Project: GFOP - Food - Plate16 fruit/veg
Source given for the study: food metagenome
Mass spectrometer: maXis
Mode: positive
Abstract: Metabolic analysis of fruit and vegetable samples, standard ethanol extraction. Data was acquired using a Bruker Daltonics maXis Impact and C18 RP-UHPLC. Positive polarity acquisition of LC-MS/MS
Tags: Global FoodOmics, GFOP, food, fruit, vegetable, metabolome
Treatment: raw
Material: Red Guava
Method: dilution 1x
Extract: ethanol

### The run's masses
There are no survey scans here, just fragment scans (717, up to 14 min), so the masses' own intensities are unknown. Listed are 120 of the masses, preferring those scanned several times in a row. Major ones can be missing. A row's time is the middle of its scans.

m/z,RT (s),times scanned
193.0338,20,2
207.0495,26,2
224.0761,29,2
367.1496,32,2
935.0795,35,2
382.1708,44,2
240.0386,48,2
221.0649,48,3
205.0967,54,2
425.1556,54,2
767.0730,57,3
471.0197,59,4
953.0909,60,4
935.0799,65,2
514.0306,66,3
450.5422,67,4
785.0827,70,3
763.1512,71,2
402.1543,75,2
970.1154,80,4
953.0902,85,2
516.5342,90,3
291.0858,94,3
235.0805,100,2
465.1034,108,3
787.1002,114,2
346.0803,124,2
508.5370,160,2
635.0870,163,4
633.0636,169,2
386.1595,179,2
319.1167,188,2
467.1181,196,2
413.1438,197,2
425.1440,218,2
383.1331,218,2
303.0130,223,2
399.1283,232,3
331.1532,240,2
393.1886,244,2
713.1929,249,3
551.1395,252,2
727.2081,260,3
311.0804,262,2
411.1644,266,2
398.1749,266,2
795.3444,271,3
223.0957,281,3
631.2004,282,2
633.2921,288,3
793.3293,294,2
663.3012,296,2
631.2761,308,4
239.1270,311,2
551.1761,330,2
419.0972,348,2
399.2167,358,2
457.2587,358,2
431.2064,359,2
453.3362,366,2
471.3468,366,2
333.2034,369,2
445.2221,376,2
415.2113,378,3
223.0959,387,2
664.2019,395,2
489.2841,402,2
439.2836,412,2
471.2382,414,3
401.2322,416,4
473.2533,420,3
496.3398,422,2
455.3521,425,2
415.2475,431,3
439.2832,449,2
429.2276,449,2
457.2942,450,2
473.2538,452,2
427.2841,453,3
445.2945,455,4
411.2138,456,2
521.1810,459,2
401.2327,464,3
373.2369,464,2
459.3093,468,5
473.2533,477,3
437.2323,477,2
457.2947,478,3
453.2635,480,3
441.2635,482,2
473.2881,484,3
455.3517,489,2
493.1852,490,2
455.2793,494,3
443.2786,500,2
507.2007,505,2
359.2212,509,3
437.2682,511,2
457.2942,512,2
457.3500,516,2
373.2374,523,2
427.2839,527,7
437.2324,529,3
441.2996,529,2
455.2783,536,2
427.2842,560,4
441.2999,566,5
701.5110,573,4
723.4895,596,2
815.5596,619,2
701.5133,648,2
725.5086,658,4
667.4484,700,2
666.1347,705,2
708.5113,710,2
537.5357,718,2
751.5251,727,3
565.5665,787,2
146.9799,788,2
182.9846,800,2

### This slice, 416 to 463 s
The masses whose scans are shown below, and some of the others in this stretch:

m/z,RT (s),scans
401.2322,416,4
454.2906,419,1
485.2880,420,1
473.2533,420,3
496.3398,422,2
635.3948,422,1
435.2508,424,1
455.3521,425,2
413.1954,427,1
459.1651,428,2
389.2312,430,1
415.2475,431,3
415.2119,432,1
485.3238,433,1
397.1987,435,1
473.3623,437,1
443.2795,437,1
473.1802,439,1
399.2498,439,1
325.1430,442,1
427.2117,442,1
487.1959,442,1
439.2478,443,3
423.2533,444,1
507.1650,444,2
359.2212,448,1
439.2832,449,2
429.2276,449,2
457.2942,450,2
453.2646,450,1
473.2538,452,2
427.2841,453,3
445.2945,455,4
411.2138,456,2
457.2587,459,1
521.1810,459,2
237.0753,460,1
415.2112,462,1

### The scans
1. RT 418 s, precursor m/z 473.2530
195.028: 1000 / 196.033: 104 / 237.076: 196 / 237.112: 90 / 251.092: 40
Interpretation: Best ion formula, uncertain: C27H37O7+. Estimated probability 0.80.
Peaks:
  195.028 = C9H7O5+
  237.076 = C12H13O5+
  237.112 = C13H17O4+

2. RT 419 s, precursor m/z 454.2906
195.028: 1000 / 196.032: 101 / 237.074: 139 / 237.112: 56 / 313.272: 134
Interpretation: Best ion formula, uncertain: C21H45NO7P+. This scan alone may not settle the call.

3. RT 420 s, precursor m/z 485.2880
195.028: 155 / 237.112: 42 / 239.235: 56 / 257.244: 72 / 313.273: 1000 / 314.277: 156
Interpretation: [M+H]+ of LPG 16:0, C22H45O9P; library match, given at the level the spectrum supports.
Peaks:
  313.273 = C19H37O3+ (C3H9O6P lost)

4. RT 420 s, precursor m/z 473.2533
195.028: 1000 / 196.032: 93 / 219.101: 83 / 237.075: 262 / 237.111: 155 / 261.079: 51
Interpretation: Ion C27H37O7+, likely [M+H]+ of C27H36O7; structure open. Estimated probability 0.77.
Peaks:
  195.028 = C9H7O5+
  219.101 = C13H15O3+
  237.075 = C12H13O5+
  237.111 = C13H17O4+
Structure candidates for C27H36O7 [M+H]+, most likely first:
  21% CC(=O)CCC1C(C2C(=O)CCC2C(CC(C)C)c2c(O)c(C=O)c(O)c(C=O)c2O)C1(C)C
  11% CC(=O)CCC1C(C2C(=O)CCC2(C)C(c2c(O)c(C=O)c(O)c(C=O)c2O)C(C)C)C1(C)C
  68% none of these

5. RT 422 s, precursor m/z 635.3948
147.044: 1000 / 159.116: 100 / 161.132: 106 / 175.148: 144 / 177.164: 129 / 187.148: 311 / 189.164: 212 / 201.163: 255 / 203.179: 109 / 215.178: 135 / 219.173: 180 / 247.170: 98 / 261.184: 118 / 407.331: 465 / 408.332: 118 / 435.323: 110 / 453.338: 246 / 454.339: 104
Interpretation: Ion C39H55O7+, likely [M+H]+ of C39H54O7; structure open. Estimated probability 0.98.
Peaks:
  147.044 = C9H7O2+
  159.116 = C12H15+
  161.132 = C12H17+
  175.148 = C13H19+
  177.164 = C13H21+
  187.148 = C14H19+
  189.164 = C14H21+
  201.163 = C15H21+
  203.179 = C15H23+
  219.173 = C15H23O+
  247.170 = C16H23O2+
  261.184 = C17H25O2+
  407.331 = C29H43O+
Structure candidates for C39H54O7 [M+H]+, most likely first:
  7% 3-O-Coumaroylarjunolic acid, CC1(C)CCC2(C(=O)O)CCC3(C)C(=CCC4C5(C)CC(O)C(OC(=O)C=Cc6ccc(O)cc6)C(C)(CO)C5CCC43C)C2C1
  5% 3-O-trans-p-coumaroyltormentic acid, CC1CCC2(C(=O)O)CCC3(C)C(=CCC4C5(C)CC(O)C(OC(=O)C=Cc6ccc(O)cc6)C(C)(C)C5CCC43C)C2C1(C)O
  4% 3-O-Coumaroylasiatic acid, CC1CCC2(C(=O)O)CCC3(C)C(=CCC4C5(C)CC(O)C(OC(=O)C=Cc6ccc(O)cc6)C(C)(CO)C5CCC43C)C2C1C
  4% CC1(C)CCC2(C(=O)O)CCC3(C)C(=CCC4C5(C)CC(O)C(O)C(C)(COC(=O)C=Cc6ccc(O)cc6)C5CCC43C)C2C1
  80% none of these

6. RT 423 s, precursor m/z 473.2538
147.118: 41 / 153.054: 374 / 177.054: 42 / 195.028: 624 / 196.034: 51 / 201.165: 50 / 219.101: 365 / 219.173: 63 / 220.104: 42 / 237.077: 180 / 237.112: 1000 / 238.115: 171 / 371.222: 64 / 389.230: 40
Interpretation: Ion C27H37O7+, likely [M+H]+ of C27H36O7; structure open. This scan alone may not settle the call. Estimated probability 0.74.
Peaks:
  153.054 = C8H9O3+
  177.054 = C10H9O3+
  195.028 = C9H7O5+
  219.101 = C13H15O3+
  219.173 = C15H23O+
  237.112 = C13H17O4+
  371.222 = C23H31O4+ (C4H6O3 lost)
  389.230 = C23H33O5+ (C4H4O2 lost)
Structure candidates for C27H36O7 [M+H]+, most likely first:
  15% CC(=O)CCC1C(C2C(=O)CCC2C(CC(C)C)c2c(O)c(C=O)c(O)c(C=O)c2O)C1(C)C
  8% CC(=O)CCC1C(C2C(=O)CCC2(C)C(c2c(O)c(C=O)c(O)c(C=O)c2O)C(C)C)C1(C)C
  77% none of these

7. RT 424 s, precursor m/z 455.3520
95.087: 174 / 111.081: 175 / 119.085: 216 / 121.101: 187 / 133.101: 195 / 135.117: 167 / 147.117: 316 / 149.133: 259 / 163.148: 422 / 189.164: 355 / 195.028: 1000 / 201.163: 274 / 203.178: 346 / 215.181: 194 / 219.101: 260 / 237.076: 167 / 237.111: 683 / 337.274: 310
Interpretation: Ion formula C30H47O3+; adduct and structure open. Estimated probability 0.97.
Peaks:
  111.081 = C7H11O+
  119.085 = C9H11+
  121.101 = C9H13+
  133.101 = C10H13+
  135.117 = C10H15+
  147.117 = C11H15+
  149.133 = C11H17+
  163.148 = C12H19+
  189.164 = C14H21+
  201.163 = C15H21+
  219.101 = C13H15O3+
  337.274 = C21H37O3+ (C9H10 lost)
Structure candidates for C30H46O3 [M+H]+, most likely first:
  14% Sanguisorbigenin, CC1=C(C)C2C3=CCC4C5(C)CCC(O)C(C)(C)C5CCC4(C)C3(C)CCC2(C(=O)O)CC1
  10% 3-Hydroxy-11-ursen-28,13-olide, CC1CCC23CCC4(C)C5(C)CCC6C(C)(C)C(O)CCC6(C)C5C=CC4(OC2=O)C3C1C
  5% Betulonic acid, C=C(C)C1CCC2(C(=O)O)CCC3(C)C(CCC4C5(C)CCC(=O)C(C)(C)C5CCC43C)C12
  3% oleanonic acid, CC1(C)CCC2(C(=O)O)CCC3(C)C(=CCC4C5(C)CCC(=O)C(C)(C)C5CCC43C)C2C1
  68% none of these

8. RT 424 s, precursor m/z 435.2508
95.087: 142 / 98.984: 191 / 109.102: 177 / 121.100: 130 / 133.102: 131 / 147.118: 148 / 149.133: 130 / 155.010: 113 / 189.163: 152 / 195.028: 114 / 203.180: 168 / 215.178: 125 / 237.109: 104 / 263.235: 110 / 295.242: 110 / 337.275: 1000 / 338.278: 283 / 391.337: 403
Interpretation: Tentatively the lipid LPA 18:2 (C21H39O7P, [M+H]+). Estimated probability 0.54.
Peaks:
  98.984 = H4O4P+
  109.102 = C8H13+
  133.102 = C10H13+
  147.118 = C11H15+
  149.133 = C11H17+
  155.010 = C3H8O5P+
  189.163 = C14H21+
  203.180 = C15H23+
  263.235 = C18H31O+ (C3H9O6P lost)
  337.275 = C21H37O3+ (H3PO4 lost)

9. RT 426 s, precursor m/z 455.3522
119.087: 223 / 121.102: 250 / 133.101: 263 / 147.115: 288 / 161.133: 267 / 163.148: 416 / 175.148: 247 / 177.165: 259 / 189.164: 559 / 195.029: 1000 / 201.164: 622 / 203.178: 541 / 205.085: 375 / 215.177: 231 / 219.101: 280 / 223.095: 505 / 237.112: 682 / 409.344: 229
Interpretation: Ion C30H47O3+, likely [M+H]+ of C30H46O3; structure open. Estimated probability 0.80.
Peaks:
  121.102 = C9H13+
  133.101 = C10H13+
  161.133 = C12H17+
  163.148 = C12H19+
  175.148 = C13H19+
  189.164 = C14H21+
  201.164 = C15H21+
  203.178 = C15H23+
  205.085 = C12H13O3+
  219.101 = C13H15O3+
  409.344 = C29H45O+ (CH2O2 lost)
Structure candidates for C30H46O3 [M+H]+, most likely first:
  23% 3-Hydroxy-11-ursen-28,13-olide, CC1CCC23CCC4(C)C5(C)CCC6C(C)(C)C(O)CCC6(C)C5C=CC4(OC2=O)C3C1C
  3% 3alpha-hydroxyolean-11-en-28,13beta-olide, CC1(C)CCC23CCC4(C)C5(C)CCC6C(C)(C)C(O)CCC6(C)C5C=CC4(OC2=O)C3C1
  74% none of these

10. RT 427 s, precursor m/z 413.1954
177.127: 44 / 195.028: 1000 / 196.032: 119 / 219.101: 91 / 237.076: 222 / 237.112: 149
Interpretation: Best ion formula, uncertain: C24H29O6+. Estimated probability 0.51.
Peaks:
  177.127 = C12H17O+
  195.028 = C9H7O5+
  219.101 = C13H15O3+ (C11H14O3 lost)
  237.076 = C12H13O5+ (C12H16O lost)
  237.112 = C13H17O4+ (C11H12O2 lost)

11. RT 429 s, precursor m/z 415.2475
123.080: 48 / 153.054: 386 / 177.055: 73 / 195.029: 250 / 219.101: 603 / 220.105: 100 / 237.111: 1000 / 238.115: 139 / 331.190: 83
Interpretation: Best ion formula, uncertain: C25H35O5+. Estimated probability 0.51.
Peaks:
  123.080 = C8H11O+
  153.054 = C8H9O3+
  177.055 = C10H9O3+
  195.029 = C9H7O5+
  219.101 = C13H15O3+ (C12H20O2 lost)
  237.111 = C13H17O4+ (C12H18O lost)
  331.190 = C20H27O4+ (C5H8O lost)

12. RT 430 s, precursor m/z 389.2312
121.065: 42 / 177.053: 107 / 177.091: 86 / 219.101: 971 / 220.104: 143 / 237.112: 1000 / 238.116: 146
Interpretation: Best ion formula, uncertain: C23H33O5+. Estimated probability 0.65.
Peaks:
  121.065 = C8H9O+
  177.091 = C11H13O2+
  219.101 = C13H15O3+ (C10H18O2 lost)
  237.112 = C13H17O4+ (C10H16O lost)

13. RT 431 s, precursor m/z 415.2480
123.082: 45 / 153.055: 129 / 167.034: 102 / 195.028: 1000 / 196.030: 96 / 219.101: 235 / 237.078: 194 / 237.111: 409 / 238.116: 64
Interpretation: Best ion formula, uncertain: C25H35O5+. Estimated probability 0.51.
Peaks:
  153.055 = C8H9O3+
  167.034 = C8H7O4+
  195.028 = C9H7O5+
  219.101 = C13H15O3+ (C12H20O2 lost)
  237.111 = C13H17O4+ (C12H18O lost)

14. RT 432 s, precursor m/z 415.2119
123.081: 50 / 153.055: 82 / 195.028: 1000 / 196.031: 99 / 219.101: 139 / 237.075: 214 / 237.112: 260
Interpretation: Ion C24H31O6+, likely [M+H]+ of C24H30O6; structure open. Estimated probability 0.86.
Peaks:
  123.081 = C8H11O+
  153.055 = C8H9O3+
  195.028 = C9H7O5+
  219.101 = C13H15O3+ (C11H16O3 lost)
  237.075 = C12H13O5+ (C12H18O lost)
  237.112 = C13H17O4+ (C11H14O2 lost)
Structure candidates for C24H30O6 [M+H]+, most likely first:
  15% CC(=O)Oc1c(OCC=C(C)CCC=C(C)C)c2c(OC(C)C)cccc2oc1=O
  8% CC(=O)Oc1c(OCC=C(C)CCC=C(C)C)c2ccc(OC(C)C)cc2oc1=O
  7% CC(=O)Oc1c(OC(C)C)c(=O)oc2cc(OCC=C(C)CCC=C(C)C)ccc12
  5% CC(=O)Oc1cccc2oc(=O)c(OCC=C(C)CCC=C(C)C)c(OC(C)C)c12
  3% CC(=O)Oc1c(OCC=C(C)CCC=C(C)C)c(=O)oc2cccc(OC(C)C)c12
  62% none of these

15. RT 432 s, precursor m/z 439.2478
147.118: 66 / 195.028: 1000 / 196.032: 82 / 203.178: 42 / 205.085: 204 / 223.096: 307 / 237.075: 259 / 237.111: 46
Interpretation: Best ion formula, uncertain: C27H35O5+. Estimated probability 0.85.
Peaks:
  195.028 = C9H7O5+
  205.085 = C12H13O3+
  223.096 = C12H15O4+
  237.075 = C12H13O5+
  237.111 = C13H17O4+

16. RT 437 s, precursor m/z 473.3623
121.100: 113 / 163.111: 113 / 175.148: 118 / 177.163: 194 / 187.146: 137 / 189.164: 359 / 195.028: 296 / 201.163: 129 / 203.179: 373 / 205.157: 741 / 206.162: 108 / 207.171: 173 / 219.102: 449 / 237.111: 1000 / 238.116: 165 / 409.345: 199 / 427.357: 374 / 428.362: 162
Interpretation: Ion C30H49O4+, likely [M+H]+ of C30H48O4; structure open. Estimated probability 0.98.
Peaks:
  121.100 = C9H13+
  163.111 = C11H15O+
  175.148 = C13H19+
  177.163 = C13H21+
  189.164 = C14H21+
  201.163 = C15H21+
  203.179 = C15H23+
  205.157 = C14H21O+
  219.102 = C13H15O3+
  237.111 = C13H17O4+
  409.345 = C29H45O+ (CH2O2 + H2O lost)
  427.357 = C29H47O2+ (CH2O2 lost)
Structure candidates for C30H48O4 [M+H]+, most likely first:
  28% Maslinic acid, CC1(C)CCC2(C(=O)O)CCC3(C)C(=CCC4C5(C)CC(O)C(O)C(C)(C)C5CCC43C)C2C1
  15% Corosolic acid, CC1CCC2(C(=O)O)CCC3(C)C(=CCC4C5(C)CC(O)C(O)C(C)(C)C5CCC43C)C2C1C
  7% Hederagenin, CC1(C)CCC2(C(=O)O)CCC3(C)C(=CCC4C5(C)CCC(O)C(C)(CO)C5CCC43C)C2C1
  4% 24-hydroxyursolic acid, CC1CCC2(C(=O)O)CCC3(C)C(=CCC4C5(C)CCC(O)C(C)(CO)C5CCC43C)C2C1C
  4% Pomolic acid, CC1CCC2(C(=O)O)CCC3(C)C(=CCC4C5(C)CCC(O)C(C)(C)C5CCC43C)C2C1(C)O
  42% none of these

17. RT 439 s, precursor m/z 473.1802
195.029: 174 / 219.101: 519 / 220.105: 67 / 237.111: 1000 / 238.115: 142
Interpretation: Best ion formula, uncertain: C25H29O9+. Estimated probability 0.53.
Peaks:
  195.029 = C9H7O5+
  219.101 = C13H15O3+
  237.111 = C13H17O4+

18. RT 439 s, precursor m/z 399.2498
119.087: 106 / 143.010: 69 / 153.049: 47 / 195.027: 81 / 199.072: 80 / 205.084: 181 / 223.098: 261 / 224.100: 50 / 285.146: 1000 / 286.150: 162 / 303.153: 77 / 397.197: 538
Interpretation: Ion formula C18H40O7P+; adduct and structure open. This scan alone may not settle the call.

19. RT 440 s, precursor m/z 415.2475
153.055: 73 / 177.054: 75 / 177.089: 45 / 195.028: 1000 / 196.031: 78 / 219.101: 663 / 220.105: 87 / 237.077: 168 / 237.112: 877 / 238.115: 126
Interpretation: Best ion formula, uncertain: C25H35O5+. Estimated probability 0.51.
Peaks:
  153.055 = C8H9O3+
  177.054 = C10H9O3+
  195.028 = C9H7O5+
  219.101 = C13H15O3+ (C12H20O2 lost)
  237.112 = C13H17O4+ (C12H18O lost)

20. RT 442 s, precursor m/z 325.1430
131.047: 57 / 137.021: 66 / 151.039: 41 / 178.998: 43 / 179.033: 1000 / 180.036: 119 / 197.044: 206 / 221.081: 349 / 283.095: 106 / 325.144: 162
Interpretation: Best ion formula, uncertain: C20H21O4+. Estimated probability 0.73.
Peaks:
  151.039 = C8H7O3+ (C12H14O lost)
  179.033 = C9H7O4+ (C11H14 lost)
  221.081 = C12H13O4+ (C8H8 lost)
  283.095 = C17H15O4+ (C3H6 lost)
  325.144 = precursor

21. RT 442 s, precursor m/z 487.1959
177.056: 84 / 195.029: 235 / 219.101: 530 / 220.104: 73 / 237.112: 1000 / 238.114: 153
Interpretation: Best ion formula, uncertain: C26H31O9+. Estimated probability 0.73.
Peaks:
  195.029 = C9H7O5+
  219.101 = C13H15O3+
  237.112 = C13H17O4+

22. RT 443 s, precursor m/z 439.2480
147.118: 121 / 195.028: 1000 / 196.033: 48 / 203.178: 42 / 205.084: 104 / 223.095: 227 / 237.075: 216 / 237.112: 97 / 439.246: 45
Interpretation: Best ion formula, uncertain: C27H35O5+. Estimated probability 0.85.
Peaks:
  195.028 = C9H7O5+
  203.178 = C15H23+
  223.095 = C12H15O4+
  237.075 = C12H13O5+
  237.112 = C13H17O4+
  439.246 = precursor

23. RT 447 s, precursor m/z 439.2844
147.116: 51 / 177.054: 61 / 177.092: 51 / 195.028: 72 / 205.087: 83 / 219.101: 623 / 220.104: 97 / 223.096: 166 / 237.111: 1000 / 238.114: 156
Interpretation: Best ion formula, uncertain: C28H39O4+. Another ion of the same compound would help confirm this. Estimated probability 0.88.
Peaks:
  147.116 = C11H15+
  177.054 = C10H9O3+
  219.101 = C13H15O3+
  223.096 = C12H15O4+
  237.111 = C13H17O4+

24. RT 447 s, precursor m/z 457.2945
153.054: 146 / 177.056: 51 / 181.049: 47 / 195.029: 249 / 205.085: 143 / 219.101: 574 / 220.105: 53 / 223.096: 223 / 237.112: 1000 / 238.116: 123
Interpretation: Ion formula C28H41O5+; adduct and structure open. Estimated probability 0.93. Likely class: Prenol lipids.
Peaks:
  153.054 = C8H9O3+
  181.049 = C9H9O4+
  195.029 = C9H7O5+
  205.085 = C12H13O3+
  219.101 = C13H15O3+
  223.096 = C12H15O4+
  237.112 = C13H17O4+

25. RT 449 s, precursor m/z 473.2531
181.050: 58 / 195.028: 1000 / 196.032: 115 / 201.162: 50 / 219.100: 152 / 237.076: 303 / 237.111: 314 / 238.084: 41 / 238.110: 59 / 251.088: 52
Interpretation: Ion C27H37O7+, likely [M+H]+ of C27H36O7; structure open. Estimated probability 0.77.
Peaks:
  181.050 = C9H9O4+
  195.028 = C9H7O5+
  237.076 = C12H13O5+
  237.111 = C13H17O4+
Structure candidates for C27H36O7 [M+H]+, most likely first:
  21% CC(=O)CCC1C(C2C(=O)CCC2C(CC(C)C)c2c(O)c(C=O)c(O)c(C=O)c2O)C1(C)C
  11% CC(=O)CCC1C(C2C(=O)CCC2(C)C(c2c(O)c(C=O)c(O)c(C=O)c2O)C(C)C)C1(C)C
  68% none of these

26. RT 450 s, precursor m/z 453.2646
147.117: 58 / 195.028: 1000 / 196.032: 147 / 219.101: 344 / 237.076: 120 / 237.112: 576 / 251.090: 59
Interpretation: Best ion formula, uncertain: C28H37O5+. Estimated probability 0.88.
Peaks:
  147.117 = C11H15+
  195.028 = C9H7O5+
  219.101 = C13H15O3+
  237.076 = C12H13O5+
  237.112 = C13H17O4+
  251.090 = C13H15O5+

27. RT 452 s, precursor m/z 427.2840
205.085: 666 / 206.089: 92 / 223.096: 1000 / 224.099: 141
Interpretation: Best ion formula, uncertain: C27H39O4+. Estimated probability 0.72.
Peaks:
  205.085 = C12H13O3+
  223.096 = C12H15O4+

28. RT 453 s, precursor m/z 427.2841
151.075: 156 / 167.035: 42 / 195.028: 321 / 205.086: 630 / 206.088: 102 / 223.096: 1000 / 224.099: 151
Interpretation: Best ion formula, uncertain: C27H39O4+. Estimated probability 0.72.
Peaks:
  151.075 = C9H11O2+
  205.086 = C12H13O3+
  223.096 = C12H15O4+

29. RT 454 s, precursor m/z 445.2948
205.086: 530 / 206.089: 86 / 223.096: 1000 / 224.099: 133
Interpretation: Best ion formula, uncertain: C27H41O5+. Another ion of the same compound would help confirm this. Estimated probability 0.55.
Peaks:
  205.086 = C12H13O3+
  223.096 = C12H15O4+

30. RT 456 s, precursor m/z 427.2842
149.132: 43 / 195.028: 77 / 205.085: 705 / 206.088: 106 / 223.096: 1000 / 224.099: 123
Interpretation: Best ion formula, uncertain: C27H39O4+. Estimated probability 0.72.
Peaks:
  149.132 = C11H17+
  205.085 = C12H13O3+
  223.096 = C12H15O4+

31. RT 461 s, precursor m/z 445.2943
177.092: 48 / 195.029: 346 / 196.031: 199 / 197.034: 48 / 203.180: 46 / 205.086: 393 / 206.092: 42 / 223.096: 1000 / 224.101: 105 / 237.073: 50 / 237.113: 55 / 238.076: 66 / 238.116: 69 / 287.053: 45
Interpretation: Best ion formula, uncertain: C27H41O5+. Another ion of the same compound would help confirm this. Estimated probability 0.58.
Peaks:
  195.029 = C9H7O5+
  203.180 = C15H23+
  205.086 = C12H13O3+
  223.096 = C12H15O4+

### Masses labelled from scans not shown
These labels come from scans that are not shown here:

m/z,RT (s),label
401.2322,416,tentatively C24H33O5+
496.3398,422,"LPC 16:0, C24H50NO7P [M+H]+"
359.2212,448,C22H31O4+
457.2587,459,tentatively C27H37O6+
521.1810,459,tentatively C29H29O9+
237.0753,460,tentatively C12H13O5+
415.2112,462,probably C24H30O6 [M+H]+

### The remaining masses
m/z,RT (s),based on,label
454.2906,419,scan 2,tentatively C21H45NO7P+
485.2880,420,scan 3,"putatively LPG 16:0, C22H45O9P [M+H]+"
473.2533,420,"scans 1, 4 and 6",probably C27H36O7 [M+H]+
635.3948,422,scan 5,probably C39H54O7 [M+H]+
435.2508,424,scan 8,"tentatively LPA 18:2, C21H39O7P [M+H]+"
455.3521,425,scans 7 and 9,probably C30H46O3 [M+H]+
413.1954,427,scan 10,tentatively C24H29O6+
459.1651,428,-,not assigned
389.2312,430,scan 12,tentatively C23H33O5+
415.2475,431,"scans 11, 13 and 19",tentatively C25H35O5+
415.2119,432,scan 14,probably C24H30O6 [M+H]+
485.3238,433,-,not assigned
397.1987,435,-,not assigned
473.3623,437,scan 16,probably C30H48O4 [M+H]+
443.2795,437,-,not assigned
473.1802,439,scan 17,tentatively C25H29O9+
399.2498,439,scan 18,probably C18H40O7P+
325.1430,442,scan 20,tentatively C20H21O4+
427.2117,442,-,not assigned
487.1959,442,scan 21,tentatively C26H31O9+
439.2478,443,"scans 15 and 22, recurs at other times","tentatively C27H35O5+ (perhaps background, or a peak's tail)"
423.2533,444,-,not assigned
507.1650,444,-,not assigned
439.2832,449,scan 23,tentatively C28H39O4+
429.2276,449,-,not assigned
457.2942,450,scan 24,C28H41O5+
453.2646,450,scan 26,tentatively C28H37O5+
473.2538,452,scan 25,probably C27H36O7 [M+H]+
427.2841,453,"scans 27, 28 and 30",tentatively C27H39O4+
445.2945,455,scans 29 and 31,tentatively C27H41O5+
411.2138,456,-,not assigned